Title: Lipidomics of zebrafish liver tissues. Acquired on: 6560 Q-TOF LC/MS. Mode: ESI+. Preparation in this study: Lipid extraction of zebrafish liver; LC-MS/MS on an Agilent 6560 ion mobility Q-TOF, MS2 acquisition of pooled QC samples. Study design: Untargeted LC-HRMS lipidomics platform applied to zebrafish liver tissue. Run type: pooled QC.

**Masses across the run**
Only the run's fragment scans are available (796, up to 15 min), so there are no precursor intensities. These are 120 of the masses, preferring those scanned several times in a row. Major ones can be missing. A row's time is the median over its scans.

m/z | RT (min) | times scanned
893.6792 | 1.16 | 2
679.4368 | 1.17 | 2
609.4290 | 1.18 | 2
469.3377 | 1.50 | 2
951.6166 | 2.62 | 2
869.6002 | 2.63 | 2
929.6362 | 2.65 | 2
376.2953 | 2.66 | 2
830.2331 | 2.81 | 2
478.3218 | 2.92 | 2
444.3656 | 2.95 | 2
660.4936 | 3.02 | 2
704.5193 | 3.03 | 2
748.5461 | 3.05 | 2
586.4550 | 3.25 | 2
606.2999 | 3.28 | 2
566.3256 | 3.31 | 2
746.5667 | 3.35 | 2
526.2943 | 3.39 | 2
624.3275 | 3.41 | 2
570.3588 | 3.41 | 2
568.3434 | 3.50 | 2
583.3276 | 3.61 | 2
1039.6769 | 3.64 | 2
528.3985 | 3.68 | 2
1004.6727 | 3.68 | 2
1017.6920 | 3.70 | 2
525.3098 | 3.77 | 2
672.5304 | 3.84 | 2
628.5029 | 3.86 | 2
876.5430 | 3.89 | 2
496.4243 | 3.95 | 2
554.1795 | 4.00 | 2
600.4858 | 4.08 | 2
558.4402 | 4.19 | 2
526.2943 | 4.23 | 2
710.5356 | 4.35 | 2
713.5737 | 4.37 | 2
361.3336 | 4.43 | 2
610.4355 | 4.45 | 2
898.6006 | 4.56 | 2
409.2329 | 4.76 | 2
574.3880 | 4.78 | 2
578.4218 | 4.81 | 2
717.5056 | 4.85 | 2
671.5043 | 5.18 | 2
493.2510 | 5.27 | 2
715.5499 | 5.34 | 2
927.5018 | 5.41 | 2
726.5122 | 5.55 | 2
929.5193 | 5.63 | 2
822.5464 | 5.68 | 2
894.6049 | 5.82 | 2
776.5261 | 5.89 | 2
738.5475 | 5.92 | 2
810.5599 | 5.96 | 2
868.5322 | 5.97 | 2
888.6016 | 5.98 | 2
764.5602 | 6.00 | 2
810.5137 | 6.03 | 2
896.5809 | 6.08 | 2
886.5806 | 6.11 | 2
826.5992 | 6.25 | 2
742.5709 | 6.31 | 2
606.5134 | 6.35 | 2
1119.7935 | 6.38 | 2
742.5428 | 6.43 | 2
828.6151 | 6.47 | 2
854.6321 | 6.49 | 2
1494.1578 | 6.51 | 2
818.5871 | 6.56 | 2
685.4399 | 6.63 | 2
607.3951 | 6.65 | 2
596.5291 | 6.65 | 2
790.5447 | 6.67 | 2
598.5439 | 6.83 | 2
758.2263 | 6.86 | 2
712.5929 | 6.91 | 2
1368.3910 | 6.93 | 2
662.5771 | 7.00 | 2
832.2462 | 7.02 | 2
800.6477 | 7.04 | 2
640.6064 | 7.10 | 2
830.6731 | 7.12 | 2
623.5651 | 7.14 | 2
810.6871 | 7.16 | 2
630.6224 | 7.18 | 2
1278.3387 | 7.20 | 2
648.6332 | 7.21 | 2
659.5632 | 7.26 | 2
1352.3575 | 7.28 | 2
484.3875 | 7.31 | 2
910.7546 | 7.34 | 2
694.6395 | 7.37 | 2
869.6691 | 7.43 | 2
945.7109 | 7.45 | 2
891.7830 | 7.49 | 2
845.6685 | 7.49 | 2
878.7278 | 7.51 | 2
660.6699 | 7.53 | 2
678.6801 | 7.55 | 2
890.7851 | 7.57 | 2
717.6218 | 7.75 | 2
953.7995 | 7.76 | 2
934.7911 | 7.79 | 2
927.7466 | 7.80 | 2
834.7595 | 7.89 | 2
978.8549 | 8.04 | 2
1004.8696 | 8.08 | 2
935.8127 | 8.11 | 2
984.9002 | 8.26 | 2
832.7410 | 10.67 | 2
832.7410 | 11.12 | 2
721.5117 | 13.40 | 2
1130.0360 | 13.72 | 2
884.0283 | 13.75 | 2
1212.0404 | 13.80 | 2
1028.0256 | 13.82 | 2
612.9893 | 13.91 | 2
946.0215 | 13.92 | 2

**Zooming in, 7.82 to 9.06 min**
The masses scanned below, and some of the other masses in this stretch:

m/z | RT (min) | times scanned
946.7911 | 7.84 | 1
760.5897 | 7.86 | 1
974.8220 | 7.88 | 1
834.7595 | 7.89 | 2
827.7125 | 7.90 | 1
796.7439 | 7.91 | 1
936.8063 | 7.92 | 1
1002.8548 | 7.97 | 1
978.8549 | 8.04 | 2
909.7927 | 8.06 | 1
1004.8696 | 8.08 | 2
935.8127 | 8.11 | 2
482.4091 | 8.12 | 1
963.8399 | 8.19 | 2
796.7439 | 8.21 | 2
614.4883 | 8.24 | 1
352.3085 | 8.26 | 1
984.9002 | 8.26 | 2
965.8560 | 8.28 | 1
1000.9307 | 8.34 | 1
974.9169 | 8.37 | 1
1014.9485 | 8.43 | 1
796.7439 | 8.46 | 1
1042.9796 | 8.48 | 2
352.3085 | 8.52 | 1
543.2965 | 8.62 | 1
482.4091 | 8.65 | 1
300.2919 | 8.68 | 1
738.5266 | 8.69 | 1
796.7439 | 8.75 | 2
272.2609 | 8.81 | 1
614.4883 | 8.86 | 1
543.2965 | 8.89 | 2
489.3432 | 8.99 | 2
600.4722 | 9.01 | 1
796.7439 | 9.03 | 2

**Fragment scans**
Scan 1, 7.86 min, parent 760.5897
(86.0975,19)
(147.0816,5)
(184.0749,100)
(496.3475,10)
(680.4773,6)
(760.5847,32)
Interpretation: Level 3: PC 34:1 | C42H82NO8P | [M+H]+. Only the total of carbons and double bonds is known.
Peak formulas, by exact mass: 184.0749 C12H10NO+; 760.5847 C42H83NO8P+ precursor

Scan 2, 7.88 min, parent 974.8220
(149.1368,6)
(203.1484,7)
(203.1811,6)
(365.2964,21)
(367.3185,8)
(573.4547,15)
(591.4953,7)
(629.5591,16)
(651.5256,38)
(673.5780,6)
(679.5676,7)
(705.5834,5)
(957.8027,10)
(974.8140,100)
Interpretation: The ion is C63H108NO6+.
Peak formulas, by exact mass: 367.3185 C23H43O3+; 573.4547 C39H59NO2+•; 591.4953 C37H67O5+; 651.5256 C42H69NO4+•; 673.5780 C43H77O5+; 679.5676 C45H75O4+; 705.5834 C47H77O4+; 974.8140 C63H108NO6+ precursor

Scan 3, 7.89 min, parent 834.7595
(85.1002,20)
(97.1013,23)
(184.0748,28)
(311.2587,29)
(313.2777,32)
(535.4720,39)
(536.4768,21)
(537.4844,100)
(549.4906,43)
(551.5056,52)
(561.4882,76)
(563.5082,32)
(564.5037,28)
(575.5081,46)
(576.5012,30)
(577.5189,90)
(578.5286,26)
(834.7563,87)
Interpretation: The ion is C52H100NO6+. Class: Glycerolipids.
Peak formulas, by exact mass: 85.1002 C6H13+; 97.1013 C7H13+; 184.0748 C12H10NO+; 311.2587 C19H35O3+; 313.2777 C22H35N+•; 535.4720 C34H63O4+; 537.4844 C34H65O4+; 549.4906 C35H65O4+; 551.5056 C35H67O4+; 561.4882 C36H65O4+; 576.5012 C36H66NO4+; 577.5189 C37H69O4+; 834.7563 C52H100NO6+ precursor

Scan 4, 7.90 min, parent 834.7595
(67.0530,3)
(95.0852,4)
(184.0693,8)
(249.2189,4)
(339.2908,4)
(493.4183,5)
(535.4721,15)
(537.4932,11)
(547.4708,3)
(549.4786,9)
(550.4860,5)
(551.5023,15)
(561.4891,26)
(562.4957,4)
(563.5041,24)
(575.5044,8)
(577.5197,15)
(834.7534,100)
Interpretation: triacylglycerol; TG 49:2; C52H96O6; [M+NH4]+. Sum composition; the individual chains are not resolved.
Peak formulas, by exact mass: 95.0852 C7H11+; 339.2908 C21H39O3+; 535.4721 C34H63O4+; 547.4708 C35H63O4+; 550.4860 C34H64NO4+; 551.5023 C35H67O4+; 561.4891 C36H65O4+; 562.4957 C36H66O4+•; 563.5041 C36H67O4+; 575.5044 C37H67O4+; 577.5197 C37H69O4+; 834.7534 C52H100NO6+ precursor

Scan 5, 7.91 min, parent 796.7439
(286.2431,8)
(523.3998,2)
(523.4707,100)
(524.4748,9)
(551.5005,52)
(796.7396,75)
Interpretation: Level 3: TG 46:0 | C49H94O6 | [M+NH4]+. Only the total of carbons and double bonds is known.
Peak formulas, by exact mass: 523.4707 C33H63O4+; 551.5005 C35H67O4+; 796.7396 C49H98NO6+ precursor

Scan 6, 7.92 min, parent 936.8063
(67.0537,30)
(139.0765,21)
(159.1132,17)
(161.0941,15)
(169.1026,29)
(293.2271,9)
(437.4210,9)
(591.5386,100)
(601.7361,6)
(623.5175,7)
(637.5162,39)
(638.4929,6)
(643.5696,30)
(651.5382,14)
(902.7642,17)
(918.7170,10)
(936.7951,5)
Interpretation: The ion is C60H106NO6+.
Peak formulas, by exact mass: 67.0537 C5H7+; 293.2271 C22H29+; 591.5386 C41H69NO+•; 637.5162 C42H69O4+; 651.5382 C43H71O4+; 902.7642 C59H100NO5+; 936.7951 C60H106NO6+ precursor

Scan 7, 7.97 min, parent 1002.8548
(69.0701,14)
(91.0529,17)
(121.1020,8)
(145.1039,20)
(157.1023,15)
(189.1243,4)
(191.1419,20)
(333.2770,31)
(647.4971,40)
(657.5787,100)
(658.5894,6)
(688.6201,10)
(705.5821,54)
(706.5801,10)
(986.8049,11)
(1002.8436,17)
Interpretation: Level 3: TG 62:9 | C65H108O6 | [M+NH4]+. Sum composition; the individual chains are not resolved.
Peak formulas, by exact mass: 69.0701 C5H9+; 121.1020 C9H13+; 191.1419 C13H19O+; 333.2770 C22H37O2+; 657.5787 C43H77O4+; 658.5894 C46H76NO+; 688.6201 C44H82NO4+; 705.5821 C47H77O4+; 706.5801 C46H76NO4+; 1002.8436 C65H112NO6+ precursor

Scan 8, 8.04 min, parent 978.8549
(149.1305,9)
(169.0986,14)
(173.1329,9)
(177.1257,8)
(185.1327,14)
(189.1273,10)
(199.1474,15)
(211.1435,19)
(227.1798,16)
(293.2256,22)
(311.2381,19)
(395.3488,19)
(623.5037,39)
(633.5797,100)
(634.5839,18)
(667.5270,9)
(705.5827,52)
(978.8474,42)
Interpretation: triacylglycerol; TG 60:7; C63H108O6; [M+NH4]+.
Peak formulas, by exact mass: 173.1329 C13H17+; 185.1327 C14H17+; 189.1273 C13H17O+; 199.1474 C15H19+; 227.1798 C17H23+; 293.2256 C22H29+; 311.2381 C22H31O+; 395.3488 C25H47O3+; 623.5037 C41H67O4+; 633.5797 C41H77O4+; 667.5270 C43H71O5+; 705.5827 C47H77O4+; 978.8474 C63H112NO6+ precursor

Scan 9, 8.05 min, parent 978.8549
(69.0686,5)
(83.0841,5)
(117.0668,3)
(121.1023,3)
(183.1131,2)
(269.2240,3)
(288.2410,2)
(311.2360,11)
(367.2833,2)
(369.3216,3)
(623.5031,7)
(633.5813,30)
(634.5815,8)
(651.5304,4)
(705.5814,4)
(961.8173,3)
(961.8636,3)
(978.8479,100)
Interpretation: Lipid: TG 60:7 (C63H108O6, [M+NH4]+).
Peak formulas, by exact mass: 311.2360 C22H31O+; 367.2833 C22H39O4+; 623.5031 C41H67O4+; 633.5813 C41H77O4+; 651.5304 C43H71O4+; 705.5814 C47H77O4+; 961.8173 C63H109O6+; 978.8479 C63H112NO6+ precursor

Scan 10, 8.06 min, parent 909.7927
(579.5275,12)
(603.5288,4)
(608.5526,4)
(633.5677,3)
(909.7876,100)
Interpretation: Tentative composition C59H105O6+. This scan alone may not settle the call.

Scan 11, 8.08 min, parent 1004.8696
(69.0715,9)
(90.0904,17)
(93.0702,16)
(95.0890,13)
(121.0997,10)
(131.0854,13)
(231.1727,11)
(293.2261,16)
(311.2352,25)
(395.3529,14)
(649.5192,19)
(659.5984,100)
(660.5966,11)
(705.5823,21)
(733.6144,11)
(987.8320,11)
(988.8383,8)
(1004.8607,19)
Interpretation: The ion is C65H114NO6+.
Peak formulas, by exact mass: 93.0702 C7H9+; 131.0854 C10H11+; 231.1727 C16H23O+; 293.2261 C22H29+; 311.2352 C22H31O+; 395.3529 C25H47O3+; 649.5192 C43H69O4+; 659.5984 C43H79O4+; 705.5823 C47H77O4+; 733.6144 C49H81O4+; 987.8320 C65H111O6+; 988.8383 C64H110NO6+; 1004.8607 C65H114NO6+ precursor

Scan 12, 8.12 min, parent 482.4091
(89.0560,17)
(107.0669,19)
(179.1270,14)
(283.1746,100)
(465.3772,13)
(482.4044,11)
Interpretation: C25H56NO7+; most likely C25H52O7 as [M+NH4]+. No structure assigned. This scan alone may not settle the call.
Peak formulas, by exact mass: 179.1270 C8H19O4+; 283.1746 C12H27O7+; 465.3772 C25H53O7+; 482.4044 C25H56NO7+ precursor
Structure candidates for C25H52O7 [M+NH4]+, most likely first: CCCCCCCCCCCCCOCCOCCOCCOCCOCCOCCO, p=18%; CCCCCCCCCCCC(C)OCCOCCOCCOCCOCCOCCO (in silico), p=8%; other, p=74%

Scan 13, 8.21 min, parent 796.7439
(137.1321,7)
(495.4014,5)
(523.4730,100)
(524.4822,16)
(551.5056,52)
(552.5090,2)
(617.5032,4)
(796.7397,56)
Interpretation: Level 3: TG 46:0 | C49H94O6 | [M+NH4]+. Only the total of carbons and double bonds is known.
Peak formulas, by exact mass: 137.1321 C10H17+; 523.4730 C33H63O4+; 551.5056 C35H67O4+; 796.7397 C49H98NO6+ precursor

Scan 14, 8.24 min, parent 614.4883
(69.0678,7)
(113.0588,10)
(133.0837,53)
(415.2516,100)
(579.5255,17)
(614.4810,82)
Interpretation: Tentatively CCCCCCCCCCCCCOCCOCCOCCOCCOCCOCCOCCOCCOCCO or a related isomer (C31H64O10, [M+NH4]+).
Peak formulas, by exact mass: 113.0588 C6H9O2+; 415.2516 C18H39O10+; 614.4810 C31H68NO10+ precursor
Structure candidates for C31H64O10 [M+NH4]+, most likely first: CCCCCCCCCCCCCOCCOCCOCCOCCOCCOCCOCCOCCOCCO, p=40%; CC(C)CCCCCCCCCCOCCOCCOCCOCCOCCOCCOCCOCCOCCO, p=6%; other, p=54%

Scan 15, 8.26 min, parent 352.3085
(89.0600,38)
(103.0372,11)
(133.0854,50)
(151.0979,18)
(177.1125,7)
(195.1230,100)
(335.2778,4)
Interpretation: C18H42NO5+; most likely C18H38O5 as [M+NH4]+. No structure assigned.
Peak formulas, by exact mass: 195.1230 C8H19O5+; 335.2778 C18H39O5+
Structure candidates for C18H38O5 [M+NH4]+, most likely first: 2-[2-[2-(2-decoxyethoxy)ethoxy]ethoxy]ethanol, CCCCCCCCCCOCCOCCOCCOCCO, p=19%; 2-[2-[2-[2-(8-methylnonoxy)ethoxy]ethoxy]ethoxy]ethanol, CC(C)CCCCCCCOCCOCCOCCOCCO, p=5%; other, p=76%

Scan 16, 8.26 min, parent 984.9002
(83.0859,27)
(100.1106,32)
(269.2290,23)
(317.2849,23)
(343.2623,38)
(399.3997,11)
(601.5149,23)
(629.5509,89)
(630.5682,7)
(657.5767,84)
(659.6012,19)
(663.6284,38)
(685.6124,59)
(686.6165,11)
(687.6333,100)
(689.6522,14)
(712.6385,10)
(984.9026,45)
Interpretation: The ion is C63H118NO6+.
Peak formulas, by exact mass: 83.0859 C6H11+; 317.2849 C22H37O+; 343.2623 C23H35O2+; 399.3997 C29H51+; 601.5149 C39H69O4+; 629.5509 C41H73O4+; 630.5682 C37H76NO6+; 657.5767 C43H77O4+; 663.6284 C43H83O4+; 685.6124 C45H81O4+; 984.9026 C63H118NO6+ precursor

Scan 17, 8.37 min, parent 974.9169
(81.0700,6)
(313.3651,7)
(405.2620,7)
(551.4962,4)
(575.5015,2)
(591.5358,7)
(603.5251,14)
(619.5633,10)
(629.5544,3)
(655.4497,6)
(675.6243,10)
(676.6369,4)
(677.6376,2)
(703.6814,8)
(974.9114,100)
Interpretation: The ion is C62H120NO6+. Class: Glycerolipids.
Peak formulas, by exact mass: 81.0700 C6H9+; 405.2620 C24H37O5+; 575.5015 C37H67O4+; 591.5358 C38H71O4+; 603.5251 C38H69NO4+•; 619.5633 C40H75O4+; 675.6243 C44H83O4+; 974.9114 C62H120NO6+ precursor

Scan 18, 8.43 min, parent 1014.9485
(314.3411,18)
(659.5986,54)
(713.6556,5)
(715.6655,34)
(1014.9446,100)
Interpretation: Tentative composition C65H124NO6+.
Peak formulas, by exact mass: 314.3411 C20H44NO+; 659.5986 C43H79O4+; 1014.9446 C65H124NO6+ precursor

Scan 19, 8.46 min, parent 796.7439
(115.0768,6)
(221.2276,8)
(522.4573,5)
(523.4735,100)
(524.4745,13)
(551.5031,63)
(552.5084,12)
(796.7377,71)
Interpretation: triacylglycerol; TG 46:0; C49H94O6; [M+NH4]+. Sum composition; the individual chains are not resolved.
Peak formulas, by exact mass: 221.2276 C16H29+; 523.4735 C33H63O4+; 551.5031 C35H67O4+; 796.7377 C49H98NO6+ precursor

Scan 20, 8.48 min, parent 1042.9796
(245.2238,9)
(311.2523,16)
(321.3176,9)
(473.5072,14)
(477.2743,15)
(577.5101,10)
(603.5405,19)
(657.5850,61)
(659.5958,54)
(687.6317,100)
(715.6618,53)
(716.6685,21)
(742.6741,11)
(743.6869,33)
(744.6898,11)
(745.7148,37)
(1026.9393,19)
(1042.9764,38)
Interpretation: Tentative composition C67H128NO6+.
Peak formulas, by exact mass: 473.5072 C34H65+; 657.5850 C43H77O4+; 659.5958 C43H79O4+; 687.6317 C45H83O4+; 715.6618 C47H87O4+; 716.6685 C47H88O4+•; 742.6741 C48H88NO4+; 743.6869 C49H91O4+; 1026.9393 C66H124NO6+; 1042.9764 C67H128NO6+ precursor

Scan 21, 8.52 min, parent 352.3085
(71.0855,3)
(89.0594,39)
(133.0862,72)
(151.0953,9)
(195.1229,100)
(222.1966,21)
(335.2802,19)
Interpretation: C18H42NO5+; most likely C18H38O5 as [M+NH4]+. No structure assigned.
Peak formulas, by exact mass: 151.0953 C6H15O4+; 195.1229 C8H19O5+; 335.2802 C18H39O5+
Structure candidates for C18H38O5 [M+NH4]+, most likely first: 2-[2-[2-(2-decoxyethoxy)ethoxy]ethoxy]ethanol, CCCCCCCCCCOCCOCCOCCOCCO, p=19%; 2-[2-[2-[2-(8-methylnonoxy)ethoxy]ethoxy]ethoxy]ethanol, CC(C)CCCCCCCOCCOCCOCCOCCO, p=5%; other, p=76%

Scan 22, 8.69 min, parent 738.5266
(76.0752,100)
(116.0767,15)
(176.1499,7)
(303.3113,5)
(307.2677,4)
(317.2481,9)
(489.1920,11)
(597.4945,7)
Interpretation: Tentative composition C50H69NNaO2+. This scan alone may not settle the call.
Peak formulas, by exact mass: 76.0752 C3H10NO+; 317.2481 C21H33O2+

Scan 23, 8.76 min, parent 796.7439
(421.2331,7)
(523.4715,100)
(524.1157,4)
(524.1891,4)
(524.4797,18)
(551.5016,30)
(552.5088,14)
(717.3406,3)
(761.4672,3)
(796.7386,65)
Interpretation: triacylglycerol; TG 46:0; C49H94O6; [M+NH4]+. Only the total of carbons and double bonds is known.
Peak formulas, by exact mass: 523.4715 C33H63O4+; 551.5016 C35H67O4+; 796.7386 C49H98NO6+ precursor

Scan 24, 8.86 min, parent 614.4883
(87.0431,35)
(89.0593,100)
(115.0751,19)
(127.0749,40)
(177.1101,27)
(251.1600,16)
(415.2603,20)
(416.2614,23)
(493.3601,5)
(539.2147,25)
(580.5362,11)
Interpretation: C31H68NO10+; most likely C31H64O10 as [M+NH4]+. No structure assigned.
Peak formulas, by exact mass: 87.0431 C4H7O2+; 89.0593 C4H9O2+; 115.0751 C6H11O2+; 127.0749 C7H11O2+
Structure candidates for C31H64O10 [M+NH4]+, most likely first: CCCCCCCCCCCCCOCCOCCOCCOCCOCCOCCOCCOCCOCCO, p=29%; other, p=71%

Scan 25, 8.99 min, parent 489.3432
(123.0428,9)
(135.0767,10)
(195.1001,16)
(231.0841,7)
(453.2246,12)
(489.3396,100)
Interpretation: C24H50NaO8+; most likely C24H50O8 as [M+Na]+. No structure assigned. Another ion of the same compound would help confirm this.
Peak formulas, by exact mass: 123.0428 C7H7O2+; 231.0841 C8H16NaO6+; 489.3396 C24H50NaO8+ precursor

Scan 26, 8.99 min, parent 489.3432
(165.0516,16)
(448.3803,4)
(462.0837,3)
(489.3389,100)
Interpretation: C24H50NaO8+; most likely C24H50O8 as [M+Na]+. No structure assigned. Another ion of the same compound would help confirm this.

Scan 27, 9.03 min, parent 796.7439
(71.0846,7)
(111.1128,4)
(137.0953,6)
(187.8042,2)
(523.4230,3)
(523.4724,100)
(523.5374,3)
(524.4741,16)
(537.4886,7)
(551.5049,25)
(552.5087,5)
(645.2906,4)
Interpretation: [M+NH4]+ of TG 46:0, C49H94O6 (rule-based lipid annotation).
Peak formulas, by exact mass: 71.0846 C5H11+; 137.0953 C9H13O+; 523.4724 C33H63O4+; 537.4886 C34H65O4+; 551.5049 C35H67O4+

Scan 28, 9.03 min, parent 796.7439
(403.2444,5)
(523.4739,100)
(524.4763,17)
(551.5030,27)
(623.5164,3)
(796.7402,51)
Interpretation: Lipid: TG 46:0 (C49H94O6, [M+NH4]+). Sum composition; the individual chains are not resolved.
Peak formulas, by exact mass: 523.4739 C33H63O4+; 551.5030 C35H67O4+; 796.7402 C49H98NO6+ precursor

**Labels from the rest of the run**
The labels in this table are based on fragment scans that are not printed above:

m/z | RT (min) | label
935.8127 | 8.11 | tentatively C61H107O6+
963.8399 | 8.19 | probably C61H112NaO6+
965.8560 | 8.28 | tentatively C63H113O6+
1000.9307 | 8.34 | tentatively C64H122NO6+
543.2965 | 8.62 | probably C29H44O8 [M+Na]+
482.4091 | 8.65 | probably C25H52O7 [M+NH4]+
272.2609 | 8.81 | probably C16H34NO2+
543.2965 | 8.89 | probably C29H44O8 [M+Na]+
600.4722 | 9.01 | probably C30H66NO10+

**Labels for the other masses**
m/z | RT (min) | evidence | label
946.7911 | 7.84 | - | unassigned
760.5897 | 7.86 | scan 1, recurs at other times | PC 34:1, C42H82NO8P [M+H]+ (perhaps background, or a peak's tail)
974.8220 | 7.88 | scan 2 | C63H108NO6+
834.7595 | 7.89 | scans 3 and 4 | TG 49:2, C52H96O6 [M+NH4]+
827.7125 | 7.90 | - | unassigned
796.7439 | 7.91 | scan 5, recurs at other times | TG 46:0, C49H94O6 [M+NH4]+ (perhaps background, or a peak's tail)
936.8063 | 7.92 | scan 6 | C60H106NO6+
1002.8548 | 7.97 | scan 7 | TG 62:9, C65H108O6 [M+NH4]+
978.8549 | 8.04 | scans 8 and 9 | TG 60:7, C63H108O6 [M+NH4]+
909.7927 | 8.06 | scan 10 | tentatively C59H105O6+
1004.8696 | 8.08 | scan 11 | C65H114NO6+
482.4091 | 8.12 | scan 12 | probably C25H52O7 [M+NH4]+
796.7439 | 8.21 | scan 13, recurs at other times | TG 46:0, C49H94O6 [M+NH4]+ (perhaps background, or a peak's tail)
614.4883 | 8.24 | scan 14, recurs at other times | tentatively CCCCCCCCCCCCCOCCOCCOCCOCCOCCOCCOCCOCCOCCO or an isomer, C31H64O10 [M+NH4]+, usually a lab contaminant (perhaps background, or a peak's tail)
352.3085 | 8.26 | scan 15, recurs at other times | probably C18H38O5 [M+NH4]+ (perhaps background, or a peak's tail)
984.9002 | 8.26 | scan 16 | C63H118NO6+
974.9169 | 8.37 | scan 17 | C62H120NO6+
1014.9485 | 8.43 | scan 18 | tentatively C65H124NO6+
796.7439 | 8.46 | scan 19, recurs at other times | TG 46:0, C49H94O6 [M+NH4]+ (perhaps background, or a peak's tail)
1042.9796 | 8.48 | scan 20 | tentatively C67H128NO6+
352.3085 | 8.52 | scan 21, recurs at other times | probably C18H38O5 [M+NH4]+ (perhaps background, or a peak's tail)
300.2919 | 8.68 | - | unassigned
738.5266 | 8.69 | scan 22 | tentatively C50H69NNaO2+
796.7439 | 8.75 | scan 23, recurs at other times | TG 46:0, C49H94O6 [M+NH4]+ (perhaps background, or a peak's tail)
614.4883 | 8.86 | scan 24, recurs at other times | probably C31H64O10 [M+NH4]+ (perhaps background, or a peak's tail)
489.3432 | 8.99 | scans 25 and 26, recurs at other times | probably C24H50O8 [M+Na]+ (perhaps background, or a peak's tail)
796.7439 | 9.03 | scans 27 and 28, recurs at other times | TG 46:0, C49H94O6 [M+NH4]+ (perhaps background, or a peak's tail)